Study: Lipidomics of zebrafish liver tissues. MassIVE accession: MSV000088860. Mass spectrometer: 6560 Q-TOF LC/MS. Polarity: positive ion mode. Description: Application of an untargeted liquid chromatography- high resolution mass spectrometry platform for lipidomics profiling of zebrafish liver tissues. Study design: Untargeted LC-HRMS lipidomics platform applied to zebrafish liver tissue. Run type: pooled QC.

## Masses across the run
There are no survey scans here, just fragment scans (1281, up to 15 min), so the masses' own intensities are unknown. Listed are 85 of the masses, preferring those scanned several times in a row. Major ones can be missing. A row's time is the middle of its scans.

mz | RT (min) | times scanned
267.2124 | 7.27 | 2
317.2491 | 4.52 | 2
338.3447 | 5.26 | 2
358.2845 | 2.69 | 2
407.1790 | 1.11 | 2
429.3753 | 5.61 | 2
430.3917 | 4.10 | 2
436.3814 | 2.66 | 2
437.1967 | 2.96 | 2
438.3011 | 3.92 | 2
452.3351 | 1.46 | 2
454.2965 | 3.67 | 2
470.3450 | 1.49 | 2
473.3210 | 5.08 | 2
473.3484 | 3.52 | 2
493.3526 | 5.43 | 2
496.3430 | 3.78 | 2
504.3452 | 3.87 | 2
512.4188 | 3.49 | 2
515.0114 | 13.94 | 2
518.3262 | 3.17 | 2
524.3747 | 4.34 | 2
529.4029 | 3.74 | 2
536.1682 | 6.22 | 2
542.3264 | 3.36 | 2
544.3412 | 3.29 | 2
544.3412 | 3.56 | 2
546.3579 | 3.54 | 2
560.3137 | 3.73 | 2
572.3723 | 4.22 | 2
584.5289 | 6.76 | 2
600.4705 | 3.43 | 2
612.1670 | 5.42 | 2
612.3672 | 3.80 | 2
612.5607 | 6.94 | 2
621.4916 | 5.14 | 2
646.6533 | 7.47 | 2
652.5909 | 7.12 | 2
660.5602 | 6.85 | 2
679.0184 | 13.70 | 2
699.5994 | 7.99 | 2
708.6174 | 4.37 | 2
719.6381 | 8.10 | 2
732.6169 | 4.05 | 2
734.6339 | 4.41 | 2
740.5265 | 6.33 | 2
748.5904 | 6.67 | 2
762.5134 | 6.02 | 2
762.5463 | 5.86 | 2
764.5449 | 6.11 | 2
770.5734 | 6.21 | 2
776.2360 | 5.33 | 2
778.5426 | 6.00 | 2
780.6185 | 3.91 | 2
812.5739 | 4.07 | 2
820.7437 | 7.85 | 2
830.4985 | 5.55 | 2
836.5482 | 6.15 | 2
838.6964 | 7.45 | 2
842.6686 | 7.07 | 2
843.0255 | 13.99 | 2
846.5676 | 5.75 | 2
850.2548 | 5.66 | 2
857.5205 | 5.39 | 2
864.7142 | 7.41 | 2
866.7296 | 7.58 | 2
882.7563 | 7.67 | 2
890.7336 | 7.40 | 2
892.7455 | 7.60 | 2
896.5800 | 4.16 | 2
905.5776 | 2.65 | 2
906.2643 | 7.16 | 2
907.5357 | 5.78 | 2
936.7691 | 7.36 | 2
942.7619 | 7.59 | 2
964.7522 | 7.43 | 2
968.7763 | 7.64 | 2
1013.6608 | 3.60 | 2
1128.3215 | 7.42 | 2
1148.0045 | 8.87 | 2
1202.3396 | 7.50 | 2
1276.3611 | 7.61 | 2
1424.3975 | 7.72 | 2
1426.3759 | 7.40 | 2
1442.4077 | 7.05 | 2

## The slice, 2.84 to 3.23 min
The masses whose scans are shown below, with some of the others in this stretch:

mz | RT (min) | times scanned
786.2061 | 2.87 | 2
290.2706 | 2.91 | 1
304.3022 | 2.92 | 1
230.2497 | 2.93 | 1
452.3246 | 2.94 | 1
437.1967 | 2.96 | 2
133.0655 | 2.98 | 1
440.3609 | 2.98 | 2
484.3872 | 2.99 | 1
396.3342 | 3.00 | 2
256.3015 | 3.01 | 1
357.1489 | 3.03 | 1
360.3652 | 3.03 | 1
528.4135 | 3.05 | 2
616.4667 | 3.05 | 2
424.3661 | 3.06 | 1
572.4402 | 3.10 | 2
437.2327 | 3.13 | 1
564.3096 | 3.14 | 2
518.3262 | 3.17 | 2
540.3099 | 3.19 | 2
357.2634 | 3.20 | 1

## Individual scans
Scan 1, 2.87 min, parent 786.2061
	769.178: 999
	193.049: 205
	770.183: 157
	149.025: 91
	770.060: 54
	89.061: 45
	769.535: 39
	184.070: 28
Best ion formula, uncertain: C40H36NO16+.

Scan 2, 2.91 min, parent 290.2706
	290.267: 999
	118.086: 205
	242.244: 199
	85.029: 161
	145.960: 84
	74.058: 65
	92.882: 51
Best ion formula, uncertain: C16H36NO3+.

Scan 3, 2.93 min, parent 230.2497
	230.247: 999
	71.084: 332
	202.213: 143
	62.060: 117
Ion C14H32NO+, likely [M+H]+ of C14H31NO; structure open.

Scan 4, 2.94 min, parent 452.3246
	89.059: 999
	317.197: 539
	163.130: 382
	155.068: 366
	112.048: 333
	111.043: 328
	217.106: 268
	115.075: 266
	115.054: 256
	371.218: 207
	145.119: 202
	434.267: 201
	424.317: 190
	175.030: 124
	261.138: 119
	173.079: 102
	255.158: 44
Likely Bis[2-(2-butoxyethoxy)ethyl] hexandioate, CCCCOCCOCCOC(=O)CCCCC(=O)OCCOCCOCCCC or a close isomer (C22H42O8, [M+NH4]+). Much of the strong signal is not assigned to this ion.

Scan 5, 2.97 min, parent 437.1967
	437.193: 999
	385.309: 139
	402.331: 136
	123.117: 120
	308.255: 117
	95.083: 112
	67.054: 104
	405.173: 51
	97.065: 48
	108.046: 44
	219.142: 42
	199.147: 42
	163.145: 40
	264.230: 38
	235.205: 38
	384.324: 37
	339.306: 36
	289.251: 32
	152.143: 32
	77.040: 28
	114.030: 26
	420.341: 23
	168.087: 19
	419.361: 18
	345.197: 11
Best ion formula, uncertain: C24H30NaO6+. A better scan would help confirm this.

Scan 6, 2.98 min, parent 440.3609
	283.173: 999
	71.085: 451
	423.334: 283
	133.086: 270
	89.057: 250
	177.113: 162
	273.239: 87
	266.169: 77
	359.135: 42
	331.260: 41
Ion C22H50NO7+, likely [M+NH4]+ of C22H46O7; structure open. Confidence 0.90. Class: Organooxygen compounds. A better scan would help confirm this.
Assigned peaks:
- 71.085 C5H11+
- 133.086 C6H13O3+
- 177.113 C11H15NO+•
- 283.173 C12H27O7+
Possible structures for C22H46O7 [M+NH4]+ (probability):
- CCCCCCCCCCOCCOCCOCCOCCOCCOCCO: 44%
- not listed: 56%

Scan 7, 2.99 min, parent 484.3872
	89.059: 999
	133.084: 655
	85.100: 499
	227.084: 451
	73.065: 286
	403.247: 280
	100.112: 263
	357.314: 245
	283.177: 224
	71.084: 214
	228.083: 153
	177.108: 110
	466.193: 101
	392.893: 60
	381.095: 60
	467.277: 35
Composition C24H54NO8+; not identified further. Confidence 0.98. Class: Organooxygen compounds. A better scan would help confirm this.
Assigned peaks:
- 71.084 C5H11+
- 73.065 C4H9O+
- 85.100 C6H13+
- 89.059 C4H9O2+

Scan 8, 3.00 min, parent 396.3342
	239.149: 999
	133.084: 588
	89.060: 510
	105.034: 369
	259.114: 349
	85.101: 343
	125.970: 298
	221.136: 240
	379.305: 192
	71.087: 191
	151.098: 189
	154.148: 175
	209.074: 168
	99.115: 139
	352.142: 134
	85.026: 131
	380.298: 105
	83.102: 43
Ion C20H46NO6+, likely [M+NH4]+ of C20H42O6; structure open. Confidence 0.75. Class: Organooxygen compounds.
Assigned peaks:
- 85.101 C6H13+
- 89.060 C4H9O2+
- 105.034 C7H5O+
- 151.098 C9H13NO+•
- 239.149 C10H23O6+
- 379.305 C20H43O6+ loss of NH3
Possible structures for C20H42O6 [M+NH4]+ (probability):
- 2-[2-[2-[2-(2-decoxyethoxy)ethoxy]ethoxy]ethoxy]ethanol, CCCCCCCCCCOCCOCCOCCOCCOCCO: 39%
- CC(C)CCCCCCCOCCOCCOCCOCCOCCO: 10%
- not listed: 51%

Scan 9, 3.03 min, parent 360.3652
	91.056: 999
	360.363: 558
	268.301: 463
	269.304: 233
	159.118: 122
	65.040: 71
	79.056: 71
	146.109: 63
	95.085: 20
Composition C25H46N+; not identified further. A better scan would help confirm this.

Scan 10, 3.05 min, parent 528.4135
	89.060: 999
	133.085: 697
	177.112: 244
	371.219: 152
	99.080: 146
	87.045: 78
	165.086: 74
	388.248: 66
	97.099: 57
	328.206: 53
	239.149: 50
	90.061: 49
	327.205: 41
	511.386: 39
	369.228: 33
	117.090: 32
Ion C26H58NO9+, likely [M+NH4]+ of C26H54O9; structure open. Confidence 0.97. Class: Organooxygen compounds.
Assigned peaks:
- 89.060 C4H9O2+
- 99.080 C6H11O+
- 133.085 C6H13O3+
- 177.112 C8H17O4+
- 239.149 C10H23O6+
Possible structures for C26H54O9 [M+NH4]+ (probability):
- CCCCCCCCCCOCCOCCOCCOCCOCCOCCOCCOCCO: 9%
- CCCCCCC(CCC)OCCOCCOCCOCCOCCOCCOCCOCCO: 7%
- CCCCCCCCC(C)OCCOCCOCCOCCOCCOCCOCCOCCO (in silico): 4%
- not listed: 80%

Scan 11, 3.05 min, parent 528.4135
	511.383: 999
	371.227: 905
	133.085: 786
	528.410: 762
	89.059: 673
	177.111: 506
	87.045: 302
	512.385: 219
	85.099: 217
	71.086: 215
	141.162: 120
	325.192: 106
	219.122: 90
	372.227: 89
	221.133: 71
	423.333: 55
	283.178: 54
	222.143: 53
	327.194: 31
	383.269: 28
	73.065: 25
[M+NH4]+ of C26H54O9; a weak lead is CCCCCCCCCCOCCOCCOCCOCCOCCOCCOCCOCCO or something close to it. Confidence 0.59. Class: Organooxygen compounds.
Assigned peaks:
- 87.045 C4H7O2+
- 89.059 C4H9O2+
- 133.085 C6H13O3+
- 177.111 C8H17O4+
- 219.122 C10H19O5+
- 371.227 C16H35O9+
- 511.383 C26H55O9+ loss of NH3
- 528.410 precursor

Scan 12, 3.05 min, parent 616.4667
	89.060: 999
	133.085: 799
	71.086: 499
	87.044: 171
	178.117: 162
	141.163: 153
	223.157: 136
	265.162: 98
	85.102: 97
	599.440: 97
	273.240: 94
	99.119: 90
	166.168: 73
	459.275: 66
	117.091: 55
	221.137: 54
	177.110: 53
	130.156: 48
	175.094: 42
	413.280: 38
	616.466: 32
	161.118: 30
[M+NH4]+ of C30H62O11; a weak lead is CCCCCCCCCCOCCOCCOCCOCCOCCOCCOCCOCCOCCOCCO or something close to it. Confidence 0.52. Class: Organooxygen compounds.
Assigned peaks:
- 71.086 C5H11+
- 85.102 C6H13+
- 87.044 C4H7O2+
- 89.060 C4H9O2+
- 117.091 C6H13O2+
- 133.085 C6H13O3+
- 141.163 C10H21+
- 221.137 C10H21O5+
- 616.466 precursor
Possible structures for C30H62O11 [M+NH4]+ (probability):
- CCCCCCCCCCOCCOCCOCCOCCOCCOCCOCCOCCOCCOCCO: 27%
- not listed: 73%

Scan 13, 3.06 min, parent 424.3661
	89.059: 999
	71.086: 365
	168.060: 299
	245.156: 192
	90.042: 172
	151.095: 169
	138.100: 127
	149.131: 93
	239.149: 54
[M+NH4]+ of C22H46O6; a weak lead is Laureth-5, CCCCCCCCCCCCOCCOCCOCCOCCOCCO or something close to it. Confidence 0.51. Class: Organooxygen compounds.
Assigned peaks:
- 71.086 C5H11+
- 149.131 C11H17+
- 239.149 C10H23O6+

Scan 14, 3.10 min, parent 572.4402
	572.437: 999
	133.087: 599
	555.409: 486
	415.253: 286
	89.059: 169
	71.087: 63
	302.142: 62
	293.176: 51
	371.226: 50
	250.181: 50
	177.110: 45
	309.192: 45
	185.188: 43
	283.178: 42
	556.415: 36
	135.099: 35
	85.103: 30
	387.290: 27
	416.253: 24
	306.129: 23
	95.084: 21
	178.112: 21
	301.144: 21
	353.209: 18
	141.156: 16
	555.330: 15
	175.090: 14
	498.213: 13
Ion C28H62NO10+, likely [M+NH4]+ of C28H58O10; structure open. Confidence 0.93. Class: Organooxygen compounds. A better scan would help confirm this.
Assigned peaks:
- 89.059 C4H9O2+
- 371.226 C16H35O9+
- 415.253 C18H39O10+
- 555.409 C28H59O10+ loss of NH3
- 572.437 precursor
Possible structures for C28H58O10 [M+NH4]+ (probability):
- CCCCCCCCCCOCCOCCOCCOCCOCCOCCOCCOCCOCCO: 48%
- not listed: 52%

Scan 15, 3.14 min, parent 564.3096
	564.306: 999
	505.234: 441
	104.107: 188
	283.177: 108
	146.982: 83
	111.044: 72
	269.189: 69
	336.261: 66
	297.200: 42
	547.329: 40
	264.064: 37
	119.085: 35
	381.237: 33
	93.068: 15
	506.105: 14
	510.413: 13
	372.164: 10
Best ion formula, uncertain: C28H48NNaO7P+. Confidence 0.71.
Assigned peaks:
- 104.107 C5H14NO+
- 111.044 C6H7O2+
- 119.085 C9H11+
- 146.982 C2H5NaO4P+
- 269.189 C19H25O+
- 283.177 C15H25NO4+•
- 564.306 precursor

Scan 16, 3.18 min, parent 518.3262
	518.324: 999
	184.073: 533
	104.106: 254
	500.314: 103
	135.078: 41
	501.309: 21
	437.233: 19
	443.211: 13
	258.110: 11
Lipid: LPC 18:3 (C26H48NO7P, [M+H]+). The chain is known only by its carbons and double bonds.
Assigned peaks:
- 104.106 C5H14NO+
- 184.073 C5H15NO4P+
- 500.314 C26H47NO6P+ loss of H2O
- 518.324 precursor

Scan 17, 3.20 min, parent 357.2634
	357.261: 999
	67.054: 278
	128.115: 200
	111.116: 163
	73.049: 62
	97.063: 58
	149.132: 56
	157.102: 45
[M+Na]+ of C18H38O5; a weak lead is 2-[2-[2-(2-decoxyethoxy)ethoxy]ethoxy]ethanol, CCCCCCCCCCOCCOCCOCCOCCO or something close to it. Another ion of the same compound would help confirm this. Confidence 0.64.
Assigned peaks:
- 67.054 C5H7+
- 97.063 C4H10NaO+
- 111.116 C8H15+
- 149.132 C11H17+
- 357.261 precursor

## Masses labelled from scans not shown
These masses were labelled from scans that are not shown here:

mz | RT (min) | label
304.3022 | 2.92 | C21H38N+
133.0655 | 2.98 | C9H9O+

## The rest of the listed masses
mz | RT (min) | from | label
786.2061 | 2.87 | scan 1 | tentatively C40H36NO16+
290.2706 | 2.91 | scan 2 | tentatively C16H36NO3+
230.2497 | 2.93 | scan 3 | probably C14H31NO [M+H]+
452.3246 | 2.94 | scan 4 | likely Bis[2-(2-butoxyethoxy)ethyl] hexandioate or an isomer, C22H42O8 [M+NH4]+ (the spectrum may be mixed), usually a lab contaminant
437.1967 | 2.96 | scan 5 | tentatively C24H30NaO6+
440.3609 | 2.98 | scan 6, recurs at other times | probably C22H46O7 [M+NH4]+ (perhaps background, or a peak's tail)
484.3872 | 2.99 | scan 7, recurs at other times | probably C24H54NO8+ (perhaps background, or a peak's tail)
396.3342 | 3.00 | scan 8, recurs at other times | probably C20H42O6 [M+NH4]+ (perhaps background, or a peak's tail)
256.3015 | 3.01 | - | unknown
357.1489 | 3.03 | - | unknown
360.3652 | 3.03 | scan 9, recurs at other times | probably C25H46N+ (perhaps background, or a peak's tail)
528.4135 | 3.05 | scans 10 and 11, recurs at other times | tentatively CCCCCCCCCCOCCOCCOCCOCCOCCOCCOCCOCCO or an isomer, C26H54O9 [M+NH4]+, usually a lab contaminant (perhaps background, or a peak's tail)
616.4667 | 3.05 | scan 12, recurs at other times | tentatively CCCCCCCCCCOCCOCCOCCOCCOCCOCCOCCOCCOCCOCCO or an isomer, C30H62O11 [M+NH4]+, usually a lab contaminant (perhaps background, or a peak's tail)
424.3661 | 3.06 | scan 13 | tentatively Laureth-5 or an isomer, C22H46O6 [M+NH4]+, usually a lab contaminant
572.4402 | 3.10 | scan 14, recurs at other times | probably C28H58O10 [M+NH4]+ (perhaps background, or a peak's tail)
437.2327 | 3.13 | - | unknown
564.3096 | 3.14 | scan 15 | tentatively C28H48NNaO7P+
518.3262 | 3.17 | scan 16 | LPC 18:3, C26H48NO7P [M+H]+
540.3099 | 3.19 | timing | probably [M+Na]+ of the molecule that gives 518.3262 (LPC 18:3)
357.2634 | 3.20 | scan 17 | tentatively 2-[2-[2-(2-decoxyethoxy)ethoxy]ethoxy]ethanol or an isomer, C18H38O5 [M+Na]+, usually a lab contaminant

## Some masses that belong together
- At 3.17 min, 2 masses probably come from one molecule, LPC 18:3 (C26H48NO7P): 518.3262 [M+H]+ and 540.3099 [M+Na]+.